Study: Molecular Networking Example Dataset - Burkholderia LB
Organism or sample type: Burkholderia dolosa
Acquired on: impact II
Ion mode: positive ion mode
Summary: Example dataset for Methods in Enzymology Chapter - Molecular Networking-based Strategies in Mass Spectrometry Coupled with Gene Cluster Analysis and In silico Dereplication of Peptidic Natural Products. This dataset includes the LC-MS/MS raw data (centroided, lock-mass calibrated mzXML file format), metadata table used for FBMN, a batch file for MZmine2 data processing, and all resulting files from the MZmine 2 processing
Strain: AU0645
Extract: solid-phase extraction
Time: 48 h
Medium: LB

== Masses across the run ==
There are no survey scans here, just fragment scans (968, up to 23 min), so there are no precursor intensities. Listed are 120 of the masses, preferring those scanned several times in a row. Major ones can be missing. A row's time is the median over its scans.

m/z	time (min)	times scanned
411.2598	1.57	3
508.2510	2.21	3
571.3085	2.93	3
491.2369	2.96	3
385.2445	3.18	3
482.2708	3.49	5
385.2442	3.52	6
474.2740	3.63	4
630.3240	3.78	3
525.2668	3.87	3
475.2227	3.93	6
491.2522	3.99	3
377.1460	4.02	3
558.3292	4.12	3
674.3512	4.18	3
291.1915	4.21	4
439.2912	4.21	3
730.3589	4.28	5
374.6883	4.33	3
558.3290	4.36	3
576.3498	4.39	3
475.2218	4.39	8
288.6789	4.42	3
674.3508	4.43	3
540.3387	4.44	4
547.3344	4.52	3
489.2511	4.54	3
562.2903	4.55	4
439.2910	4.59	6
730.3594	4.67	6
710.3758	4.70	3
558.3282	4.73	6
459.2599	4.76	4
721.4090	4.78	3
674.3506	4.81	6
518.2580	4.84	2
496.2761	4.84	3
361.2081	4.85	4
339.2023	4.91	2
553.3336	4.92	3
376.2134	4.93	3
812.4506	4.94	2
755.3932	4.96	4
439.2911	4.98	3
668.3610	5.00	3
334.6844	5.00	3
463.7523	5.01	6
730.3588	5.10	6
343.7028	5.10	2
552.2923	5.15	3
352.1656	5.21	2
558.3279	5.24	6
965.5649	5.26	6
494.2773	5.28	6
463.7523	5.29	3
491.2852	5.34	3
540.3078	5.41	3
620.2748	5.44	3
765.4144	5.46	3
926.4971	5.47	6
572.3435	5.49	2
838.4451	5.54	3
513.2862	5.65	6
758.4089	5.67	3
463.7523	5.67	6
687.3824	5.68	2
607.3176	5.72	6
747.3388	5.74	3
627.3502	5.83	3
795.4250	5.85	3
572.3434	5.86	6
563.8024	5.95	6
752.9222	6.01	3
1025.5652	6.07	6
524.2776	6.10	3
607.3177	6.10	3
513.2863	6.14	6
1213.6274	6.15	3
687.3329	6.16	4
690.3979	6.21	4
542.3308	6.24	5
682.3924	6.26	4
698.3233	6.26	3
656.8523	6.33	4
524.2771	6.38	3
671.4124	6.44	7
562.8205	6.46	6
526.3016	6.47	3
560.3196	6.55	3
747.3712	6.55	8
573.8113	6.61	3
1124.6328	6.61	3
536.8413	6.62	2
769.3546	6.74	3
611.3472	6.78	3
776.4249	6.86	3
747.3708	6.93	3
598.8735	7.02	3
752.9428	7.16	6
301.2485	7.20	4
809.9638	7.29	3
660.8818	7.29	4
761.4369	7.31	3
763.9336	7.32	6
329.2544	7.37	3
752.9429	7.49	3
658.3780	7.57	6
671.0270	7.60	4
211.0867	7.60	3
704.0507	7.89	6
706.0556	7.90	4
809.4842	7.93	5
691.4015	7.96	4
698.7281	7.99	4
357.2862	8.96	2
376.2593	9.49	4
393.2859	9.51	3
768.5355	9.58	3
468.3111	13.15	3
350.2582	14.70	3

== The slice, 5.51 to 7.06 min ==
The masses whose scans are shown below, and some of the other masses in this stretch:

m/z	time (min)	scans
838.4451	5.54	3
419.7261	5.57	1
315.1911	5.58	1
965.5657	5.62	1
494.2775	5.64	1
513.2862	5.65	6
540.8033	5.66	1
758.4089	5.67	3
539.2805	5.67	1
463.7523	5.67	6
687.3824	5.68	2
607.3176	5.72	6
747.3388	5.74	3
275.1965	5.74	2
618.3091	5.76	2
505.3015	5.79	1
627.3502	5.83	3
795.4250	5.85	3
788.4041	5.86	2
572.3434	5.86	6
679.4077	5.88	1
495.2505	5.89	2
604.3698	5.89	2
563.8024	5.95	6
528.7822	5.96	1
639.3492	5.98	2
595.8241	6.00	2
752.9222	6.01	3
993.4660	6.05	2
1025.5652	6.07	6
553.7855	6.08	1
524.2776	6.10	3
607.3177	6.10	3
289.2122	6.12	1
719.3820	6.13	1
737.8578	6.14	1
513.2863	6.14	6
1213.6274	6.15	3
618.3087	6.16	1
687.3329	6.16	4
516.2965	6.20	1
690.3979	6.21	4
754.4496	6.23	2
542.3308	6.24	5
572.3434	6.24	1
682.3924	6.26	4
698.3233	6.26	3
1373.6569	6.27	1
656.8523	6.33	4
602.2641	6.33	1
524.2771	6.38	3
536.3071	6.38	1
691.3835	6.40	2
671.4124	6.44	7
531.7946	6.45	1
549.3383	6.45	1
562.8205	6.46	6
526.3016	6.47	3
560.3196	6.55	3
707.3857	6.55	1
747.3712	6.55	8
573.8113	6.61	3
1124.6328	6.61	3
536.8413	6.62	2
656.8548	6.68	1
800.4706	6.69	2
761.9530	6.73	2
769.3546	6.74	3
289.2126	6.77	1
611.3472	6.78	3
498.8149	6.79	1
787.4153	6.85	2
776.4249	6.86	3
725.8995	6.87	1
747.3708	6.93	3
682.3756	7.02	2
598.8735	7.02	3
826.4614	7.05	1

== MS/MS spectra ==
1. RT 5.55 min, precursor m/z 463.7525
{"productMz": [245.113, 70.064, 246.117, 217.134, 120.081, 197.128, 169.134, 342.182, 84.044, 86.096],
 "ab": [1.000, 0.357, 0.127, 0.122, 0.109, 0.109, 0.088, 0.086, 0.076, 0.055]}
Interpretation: Small ions: 86.096 C5H12N+, 70.064 C4H8N+. No formula scored well. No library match.

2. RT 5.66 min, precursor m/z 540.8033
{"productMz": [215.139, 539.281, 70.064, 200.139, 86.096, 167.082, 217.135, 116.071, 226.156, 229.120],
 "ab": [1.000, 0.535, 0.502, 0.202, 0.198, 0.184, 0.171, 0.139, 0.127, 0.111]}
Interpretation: Small ions: 116.071 C5H10NO2+, 86.096 C5H12N+, 70.064 C4H8N+. No formula scored well. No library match.

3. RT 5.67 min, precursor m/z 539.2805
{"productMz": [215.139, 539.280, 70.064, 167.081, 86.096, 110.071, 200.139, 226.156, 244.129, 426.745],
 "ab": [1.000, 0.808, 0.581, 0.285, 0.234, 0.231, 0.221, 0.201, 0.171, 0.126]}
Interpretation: Small ions: 86.096 C5H12N+, 70.064 C4H8N+. No formula scored well. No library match.

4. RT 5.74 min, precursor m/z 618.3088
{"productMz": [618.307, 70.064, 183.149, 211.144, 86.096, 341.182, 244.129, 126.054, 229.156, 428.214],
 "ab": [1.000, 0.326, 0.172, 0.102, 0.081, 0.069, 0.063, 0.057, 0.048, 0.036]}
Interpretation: Small ions: 86.096 C5H12N+, 70.064 C4H8N+. No formula scored well. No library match.

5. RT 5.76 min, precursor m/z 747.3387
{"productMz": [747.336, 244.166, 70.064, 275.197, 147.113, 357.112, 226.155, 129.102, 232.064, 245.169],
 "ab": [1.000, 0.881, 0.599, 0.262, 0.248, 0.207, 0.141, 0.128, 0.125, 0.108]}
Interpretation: Small ions: 70.064 C4H8N+. No formula scored well. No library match.

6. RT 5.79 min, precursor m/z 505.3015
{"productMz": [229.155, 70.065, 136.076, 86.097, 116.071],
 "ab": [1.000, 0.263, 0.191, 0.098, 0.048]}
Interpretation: Tentatively CCC(C)C(NC(=O)C1CCCN1C(=O)C(NC(=O)C(N)Cc1ccc(O)cc1)C(C)CC)C(=O)O or a related isomer (C26H40N4O6, [M+H]+). (p = 0.53)

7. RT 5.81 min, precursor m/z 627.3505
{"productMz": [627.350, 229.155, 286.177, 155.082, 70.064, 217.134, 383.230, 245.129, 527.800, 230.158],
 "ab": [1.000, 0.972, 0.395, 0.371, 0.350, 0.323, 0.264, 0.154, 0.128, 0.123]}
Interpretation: Tentatively Isoleucine, L-prolyl-phenylalanyl-prolylglycyl-prolyl-, CCC(C)C(NC(=O)C1CCCN1C(=O)CNC(=O)C1CCCN1C(=O)C(Cc1ccccc1)NC(=O)C1CCCN1)C(=O)O or a related isomer (C32H46N6O7, [M+H]+). (p = 0.69) Likely class: Polypeptides.

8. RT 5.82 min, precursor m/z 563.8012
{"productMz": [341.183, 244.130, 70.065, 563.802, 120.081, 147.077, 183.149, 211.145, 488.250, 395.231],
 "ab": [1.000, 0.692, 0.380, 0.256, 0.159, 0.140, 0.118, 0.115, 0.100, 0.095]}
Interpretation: Small ions: 120.081 C8H10N+, 70.065 C4H8N+. No formula scored well. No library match.

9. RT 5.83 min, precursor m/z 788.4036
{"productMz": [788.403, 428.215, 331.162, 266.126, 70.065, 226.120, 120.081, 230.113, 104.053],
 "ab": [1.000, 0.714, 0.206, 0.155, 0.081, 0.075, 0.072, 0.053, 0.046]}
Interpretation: Small ions: 120.081 C8H10N+, 70.065 C4H8N+. No formula scored well. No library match.

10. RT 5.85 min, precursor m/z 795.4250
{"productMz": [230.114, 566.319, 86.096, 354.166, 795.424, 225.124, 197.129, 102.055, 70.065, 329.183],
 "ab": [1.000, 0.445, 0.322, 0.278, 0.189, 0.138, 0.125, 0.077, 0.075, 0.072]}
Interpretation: Fragments: 225.124 C11H17N2O3+, 197.129 C10H17N2O2+, 86.096 C5H12N+. C36H59N8O12+; most likely C36H58N8O12 as [M+H]+. No structure assigned. (p = 0.86)

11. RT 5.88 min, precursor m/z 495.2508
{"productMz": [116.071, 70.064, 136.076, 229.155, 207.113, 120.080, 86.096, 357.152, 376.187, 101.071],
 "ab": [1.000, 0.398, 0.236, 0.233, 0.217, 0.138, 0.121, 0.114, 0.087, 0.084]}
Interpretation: Ion formula probably C22H35N6O7+. This spectrum alone may not be enough to confirm it. (p = 0.53).
Structure candidates for C22H34N6O7 [M+H]+, most likely first:
- NCC(=O)N1CCCC1C(=O)N1CCCC1C(=O)N1CCCC1C(=O)NC(CCC(N)=O)C(=O)O (in silico): 0.10
- none of these: 0.90

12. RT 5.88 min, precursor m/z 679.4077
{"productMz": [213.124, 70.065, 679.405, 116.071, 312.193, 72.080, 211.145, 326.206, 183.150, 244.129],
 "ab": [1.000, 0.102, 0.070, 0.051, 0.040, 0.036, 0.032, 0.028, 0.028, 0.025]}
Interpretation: Small ions: 116.071 C5H10NO2+, 70.065 C4H8N+. No formula scored well. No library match.

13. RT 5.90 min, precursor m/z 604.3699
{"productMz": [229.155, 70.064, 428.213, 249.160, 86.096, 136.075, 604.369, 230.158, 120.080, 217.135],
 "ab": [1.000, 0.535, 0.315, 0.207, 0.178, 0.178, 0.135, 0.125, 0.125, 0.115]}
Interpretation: Tentatively CCC(C)C(NC(=O)C(N)Cc1ccc(O)cc1)C(=O)NC(C(=O)N1CCCC1C(=O)NC(CC(C)C)C(=O)O)C(C)C or a related isomer (C31H49N5O7, [M+H]+). (p = 0.52). Likely class: Polypeptides.
Structure candidates for C31H49N5O7 [M+H]+, most likely first:
- CCC(C)C(NC(=O)C(N)Cc1ccc(O)cc1)C(=O)NC(C(=O)N1CCCC1C(=O)NC(CC(C)C)C(=O)O)C(C)C: 0.10
- none of these: 0.90

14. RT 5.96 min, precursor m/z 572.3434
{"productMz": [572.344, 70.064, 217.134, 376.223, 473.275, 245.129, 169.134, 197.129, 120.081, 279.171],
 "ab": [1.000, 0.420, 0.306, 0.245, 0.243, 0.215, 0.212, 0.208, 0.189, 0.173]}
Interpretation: Assigned ions: 473.275 C25H37N4O5+, 245.129 C14H17N2O2+, 217.134 C13H17N2O+, 197.129 C10H17N2O2+, 169.134 C9H17N2O+, 70.064 C4H8N+. Tentatively CC(C)CC(NC(=O)C(Cc1ccccc1)NC(=O)C1CCCN1C(=O)C1CCCN1C(=O)C(N)C(C)C)C(=O)O or a related isomer (C30H45N5O6, [M+H]+). (p = 0.62) Likely class: Polypeptides.

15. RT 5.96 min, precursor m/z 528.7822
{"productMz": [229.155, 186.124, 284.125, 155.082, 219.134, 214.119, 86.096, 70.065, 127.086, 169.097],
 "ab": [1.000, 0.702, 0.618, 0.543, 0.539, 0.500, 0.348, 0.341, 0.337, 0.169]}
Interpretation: Small ions: 86.096 C5H12N+, 70.065 C4H8N+. No formula scored well. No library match.

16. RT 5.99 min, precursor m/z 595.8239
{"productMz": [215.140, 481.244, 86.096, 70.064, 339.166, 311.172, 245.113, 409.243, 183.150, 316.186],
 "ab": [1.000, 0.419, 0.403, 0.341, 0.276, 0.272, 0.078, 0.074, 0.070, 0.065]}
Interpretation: Small ions: 86.096 C5H12N+, 70.064 C4H8N+. No formula scored well. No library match.

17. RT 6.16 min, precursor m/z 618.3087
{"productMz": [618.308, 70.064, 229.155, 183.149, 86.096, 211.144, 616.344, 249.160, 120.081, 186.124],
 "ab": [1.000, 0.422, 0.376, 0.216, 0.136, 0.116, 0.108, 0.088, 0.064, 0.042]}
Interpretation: Small ions: 86.096 C5H12N+, 70.064 C4H8N+. No formula scored well. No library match.

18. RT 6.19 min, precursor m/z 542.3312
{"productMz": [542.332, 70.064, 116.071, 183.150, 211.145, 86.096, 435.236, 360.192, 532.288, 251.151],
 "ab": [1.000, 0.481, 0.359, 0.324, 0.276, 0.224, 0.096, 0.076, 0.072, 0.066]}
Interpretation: Small ions: 116.071 C5H10NO2+, 86.096 C5H12N+, 70.064 C4H8N+. No formula scored well. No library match.

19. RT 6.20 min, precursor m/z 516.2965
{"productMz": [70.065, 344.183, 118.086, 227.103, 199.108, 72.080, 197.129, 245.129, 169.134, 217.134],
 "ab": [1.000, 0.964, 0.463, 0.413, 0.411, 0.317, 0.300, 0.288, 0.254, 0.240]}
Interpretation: Small ions: 118.086 C5H12NO2+, 72.080 C4H10N+, 70.065 C4H8N+. No formula scored well. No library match.

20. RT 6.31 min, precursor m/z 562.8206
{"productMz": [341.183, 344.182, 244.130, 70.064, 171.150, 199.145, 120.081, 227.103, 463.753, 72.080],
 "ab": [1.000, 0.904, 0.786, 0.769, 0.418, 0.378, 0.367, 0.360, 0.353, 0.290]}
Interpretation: Small ions: 72.080 C4H10N+, 70.064 C4H8N+. No formula scored well. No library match.

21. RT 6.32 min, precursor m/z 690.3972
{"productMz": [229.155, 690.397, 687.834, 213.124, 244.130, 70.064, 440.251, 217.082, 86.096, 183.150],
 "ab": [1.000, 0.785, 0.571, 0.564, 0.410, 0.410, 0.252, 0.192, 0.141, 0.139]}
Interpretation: Small ions: 86.096 C5H12N+, 70.064 C4H8N+. No formula scored well. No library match.

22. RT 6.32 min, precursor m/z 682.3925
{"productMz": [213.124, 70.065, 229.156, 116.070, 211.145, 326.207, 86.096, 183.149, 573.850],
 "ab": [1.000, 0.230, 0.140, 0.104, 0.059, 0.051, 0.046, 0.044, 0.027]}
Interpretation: Ion formula probably C35H52N7O7+. (p = 0.64)

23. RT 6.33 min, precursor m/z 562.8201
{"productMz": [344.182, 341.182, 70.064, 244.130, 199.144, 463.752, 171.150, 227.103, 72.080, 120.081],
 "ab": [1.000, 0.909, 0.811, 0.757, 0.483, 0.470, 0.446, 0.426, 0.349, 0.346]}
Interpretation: Small ions: 72.080 C4H10N+, 70.064 C4H8N+. No formula scored well. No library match.

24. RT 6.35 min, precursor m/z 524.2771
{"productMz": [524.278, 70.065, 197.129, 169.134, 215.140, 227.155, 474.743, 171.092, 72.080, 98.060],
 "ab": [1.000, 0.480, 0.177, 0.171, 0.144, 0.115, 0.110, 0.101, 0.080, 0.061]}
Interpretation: Small ions: 72.080 C4H10N+, 70.065 C4H8N+. No formula scored well. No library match.

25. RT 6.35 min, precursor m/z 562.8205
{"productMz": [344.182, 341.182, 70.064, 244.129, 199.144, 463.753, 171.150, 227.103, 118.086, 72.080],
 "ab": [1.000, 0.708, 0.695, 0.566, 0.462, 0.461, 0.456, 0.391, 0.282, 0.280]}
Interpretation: Small ions: 118.086 C5H12NO2+, 72.080 C4H10N+, 70.064 C4H8N+. No formula scored well. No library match.

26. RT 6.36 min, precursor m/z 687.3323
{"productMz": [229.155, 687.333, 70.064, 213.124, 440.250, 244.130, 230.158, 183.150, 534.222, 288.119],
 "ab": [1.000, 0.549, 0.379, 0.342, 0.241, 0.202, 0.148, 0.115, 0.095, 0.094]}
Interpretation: Small ions: 70.064 C4H8N+. No formula scored well. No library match.

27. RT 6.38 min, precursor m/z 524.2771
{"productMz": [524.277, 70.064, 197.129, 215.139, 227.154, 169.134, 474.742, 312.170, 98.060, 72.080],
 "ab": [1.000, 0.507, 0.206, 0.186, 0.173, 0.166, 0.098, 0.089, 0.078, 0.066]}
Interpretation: Small ions: 72.080 C4H10N+, 70.064 C4H8N+. No formula scored well. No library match.

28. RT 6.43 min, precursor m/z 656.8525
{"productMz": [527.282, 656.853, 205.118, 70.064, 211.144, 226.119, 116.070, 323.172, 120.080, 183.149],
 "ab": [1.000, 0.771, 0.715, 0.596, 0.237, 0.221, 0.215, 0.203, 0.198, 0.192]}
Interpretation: Small ions: 116.070 C5H10NO2+, 70.064 C4H8N+. No formula scored well. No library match.

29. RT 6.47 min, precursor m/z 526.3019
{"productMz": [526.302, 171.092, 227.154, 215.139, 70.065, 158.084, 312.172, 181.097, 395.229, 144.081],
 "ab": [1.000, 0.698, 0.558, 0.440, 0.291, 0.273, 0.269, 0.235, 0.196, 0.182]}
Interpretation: Ion formula probably C28H40N5O5+. (p = 0.66).
Structure candidates for C28H39N5O5 [M+H]+, most likely first:
- CC(C)CC1NC(C(=O)NCC(=O)N2CCCC2C(=O)NC(C(=O)O)C(C)C)Cc2c[nH]c3cccc1c23 (in silico): 0.11
- none of these: 0.89

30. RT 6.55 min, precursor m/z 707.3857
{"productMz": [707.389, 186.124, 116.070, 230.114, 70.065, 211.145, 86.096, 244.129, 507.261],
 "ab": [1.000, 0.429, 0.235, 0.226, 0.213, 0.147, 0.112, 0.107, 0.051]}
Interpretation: Small ions: 116.070 C5H10NO2+, 86.096 C5H12N+, 70.065 C4H8N+. No formula scored well. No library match.

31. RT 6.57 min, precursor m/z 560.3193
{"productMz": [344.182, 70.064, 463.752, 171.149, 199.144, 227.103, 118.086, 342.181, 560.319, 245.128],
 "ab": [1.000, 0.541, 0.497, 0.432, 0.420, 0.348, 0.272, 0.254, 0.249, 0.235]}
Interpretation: Small ions: 118.086 C5H12NO2+, 70.064 C4H8N+. No formula scored well. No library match.

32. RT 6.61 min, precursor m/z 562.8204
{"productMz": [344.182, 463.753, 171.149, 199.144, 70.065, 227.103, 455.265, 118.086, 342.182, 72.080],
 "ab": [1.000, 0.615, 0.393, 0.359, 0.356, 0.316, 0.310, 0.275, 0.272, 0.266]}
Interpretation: Small ions: 118.086 C5H12NO2+, 72.080 C4H10N+, 70.065 C4H8N+. No formula scored well. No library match.

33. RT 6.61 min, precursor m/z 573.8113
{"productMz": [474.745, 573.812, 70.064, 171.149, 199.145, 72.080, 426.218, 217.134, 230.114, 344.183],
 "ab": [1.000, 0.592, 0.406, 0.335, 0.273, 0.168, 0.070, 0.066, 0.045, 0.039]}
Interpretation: Small ions: 72.080 C4H10N+, 70.064 C4H8N+. No formula scored well. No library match.

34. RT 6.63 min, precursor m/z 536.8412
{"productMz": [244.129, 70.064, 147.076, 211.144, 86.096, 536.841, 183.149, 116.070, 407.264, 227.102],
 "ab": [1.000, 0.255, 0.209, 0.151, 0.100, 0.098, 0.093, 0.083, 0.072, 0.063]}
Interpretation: Small ions: 116.070 C5H10NO2+, 86.096 C5H12N+, 70.064 C4H8N+. No formula scored well. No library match.

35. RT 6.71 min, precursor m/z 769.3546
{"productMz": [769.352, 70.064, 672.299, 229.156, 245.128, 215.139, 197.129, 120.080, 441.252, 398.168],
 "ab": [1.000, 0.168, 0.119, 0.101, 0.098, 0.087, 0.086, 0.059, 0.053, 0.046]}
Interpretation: C39H50N6NaO9+; most likely C39H50N6O9 as [M+Na]+. No structure assigned. Another ion of the same compound would help confirm this. (p = 0.76)

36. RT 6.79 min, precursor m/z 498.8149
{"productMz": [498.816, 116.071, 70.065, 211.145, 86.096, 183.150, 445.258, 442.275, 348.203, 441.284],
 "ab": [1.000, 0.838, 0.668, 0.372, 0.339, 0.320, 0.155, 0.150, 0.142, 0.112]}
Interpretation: Small ions: 116.071 C5H10NO2+, 86.096 C5H12N+, 70.065 C4H8N+. No formula scored well. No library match.

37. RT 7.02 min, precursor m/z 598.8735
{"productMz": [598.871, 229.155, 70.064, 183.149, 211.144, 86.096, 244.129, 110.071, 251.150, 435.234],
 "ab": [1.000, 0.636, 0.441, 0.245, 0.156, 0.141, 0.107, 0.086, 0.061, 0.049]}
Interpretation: Small ions: 86.096 C5H12N+, 70.064 C4H8N+. No formula scored well. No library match.

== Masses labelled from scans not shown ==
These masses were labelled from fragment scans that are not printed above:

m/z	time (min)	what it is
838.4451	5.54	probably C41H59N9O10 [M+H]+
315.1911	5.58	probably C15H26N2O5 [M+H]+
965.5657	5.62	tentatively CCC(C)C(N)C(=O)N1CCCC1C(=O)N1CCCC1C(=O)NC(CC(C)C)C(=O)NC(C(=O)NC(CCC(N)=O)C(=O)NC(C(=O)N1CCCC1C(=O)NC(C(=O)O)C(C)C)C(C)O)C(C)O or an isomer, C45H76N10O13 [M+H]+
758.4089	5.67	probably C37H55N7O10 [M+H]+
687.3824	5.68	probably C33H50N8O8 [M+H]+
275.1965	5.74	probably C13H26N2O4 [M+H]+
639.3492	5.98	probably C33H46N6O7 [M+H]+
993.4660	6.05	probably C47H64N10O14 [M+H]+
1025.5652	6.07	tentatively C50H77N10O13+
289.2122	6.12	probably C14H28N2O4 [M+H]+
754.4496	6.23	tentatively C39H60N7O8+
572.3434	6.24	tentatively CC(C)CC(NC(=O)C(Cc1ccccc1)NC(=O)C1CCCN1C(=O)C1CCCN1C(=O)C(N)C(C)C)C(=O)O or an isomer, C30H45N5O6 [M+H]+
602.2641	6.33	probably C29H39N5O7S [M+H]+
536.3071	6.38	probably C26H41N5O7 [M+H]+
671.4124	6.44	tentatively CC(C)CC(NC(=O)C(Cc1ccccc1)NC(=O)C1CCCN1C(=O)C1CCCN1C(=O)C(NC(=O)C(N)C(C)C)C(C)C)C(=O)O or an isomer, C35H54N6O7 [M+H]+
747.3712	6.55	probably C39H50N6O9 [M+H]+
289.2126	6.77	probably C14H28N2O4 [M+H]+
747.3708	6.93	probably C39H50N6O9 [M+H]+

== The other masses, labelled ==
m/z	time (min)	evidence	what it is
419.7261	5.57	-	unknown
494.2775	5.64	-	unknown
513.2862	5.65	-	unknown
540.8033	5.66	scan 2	unknown
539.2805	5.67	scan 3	unknown
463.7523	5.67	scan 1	unknown
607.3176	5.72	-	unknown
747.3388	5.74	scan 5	unknown
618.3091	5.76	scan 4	unknown
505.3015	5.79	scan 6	tentatively CCC(C)C(NC(=O)C1CCCN1C(=O)C(NC(=O)C(N)Cc1ccc(O)cc1)C(C)CC)C(=O)O or an isomer, C26H40N4O6 [M+H]+
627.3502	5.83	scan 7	tentatively Isoleucine, L-prolyl-phenylalanyl-prolylglycyl-prolyl- or an isomer, C32H46N6O7 [M+H]+
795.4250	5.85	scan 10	probably C36H58N8O12 [M+H]+
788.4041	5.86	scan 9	unknown
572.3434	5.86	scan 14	tentatively CC(C)CC(NC(=O)C(Cc1ccccc1)NC(=O)C1CCCN1C(=O)C1CCCN1C(=O)C(N)C(C)C)C(=O)O or an isomer, C30H45N5O6 [M+H]+
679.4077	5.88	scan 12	unknown
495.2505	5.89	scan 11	tentatively C22H35N6O7+
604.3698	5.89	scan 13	tentatively CCC(C)C(NC(=O)C(N)Cc1ccc(O)cc1)C(=O)NC(C(=O)N1CCCC1C(=O)NC(CC(C)C)C(=O)O)C(C)C or an isomer, C31H49N5O7 [M+H]+
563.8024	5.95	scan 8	unknown
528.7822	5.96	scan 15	unknown
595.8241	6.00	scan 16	unknown
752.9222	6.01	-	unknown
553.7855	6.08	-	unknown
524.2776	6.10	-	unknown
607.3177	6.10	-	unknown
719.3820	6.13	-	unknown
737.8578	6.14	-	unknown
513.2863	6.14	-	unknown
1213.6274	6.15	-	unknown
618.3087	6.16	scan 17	unknown
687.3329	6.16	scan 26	unknown
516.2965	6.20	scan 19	unknown
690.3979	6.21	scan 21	unknown
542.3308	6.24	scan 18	unknown
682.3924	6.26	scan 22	tentatively C35H52N7O7+
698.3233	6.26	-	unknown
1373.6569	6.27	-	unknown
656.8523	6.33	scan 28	unknown
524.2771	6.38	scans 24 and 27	unknown
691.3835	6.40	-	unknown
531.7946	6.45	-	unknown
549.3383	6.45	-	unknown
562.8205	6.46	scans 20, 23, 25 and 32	unknown
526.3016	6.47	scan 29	tentatively C28H40N5O5+
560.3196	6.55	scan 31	unknown
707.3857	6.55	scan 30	unknown
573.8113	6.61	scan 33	unknown
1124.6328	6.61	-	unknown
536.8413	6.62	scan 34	unknown
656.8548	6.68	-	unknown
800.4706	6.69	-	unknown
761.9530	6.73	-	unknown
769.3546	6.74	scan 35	probably C39H50N6O9 [M+Na]+
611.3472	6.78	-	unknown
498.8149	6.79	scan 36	unknown
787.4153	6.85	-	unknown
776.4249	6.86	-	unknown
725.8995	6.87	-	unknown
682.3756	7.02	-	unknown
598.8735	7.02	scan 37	unknown
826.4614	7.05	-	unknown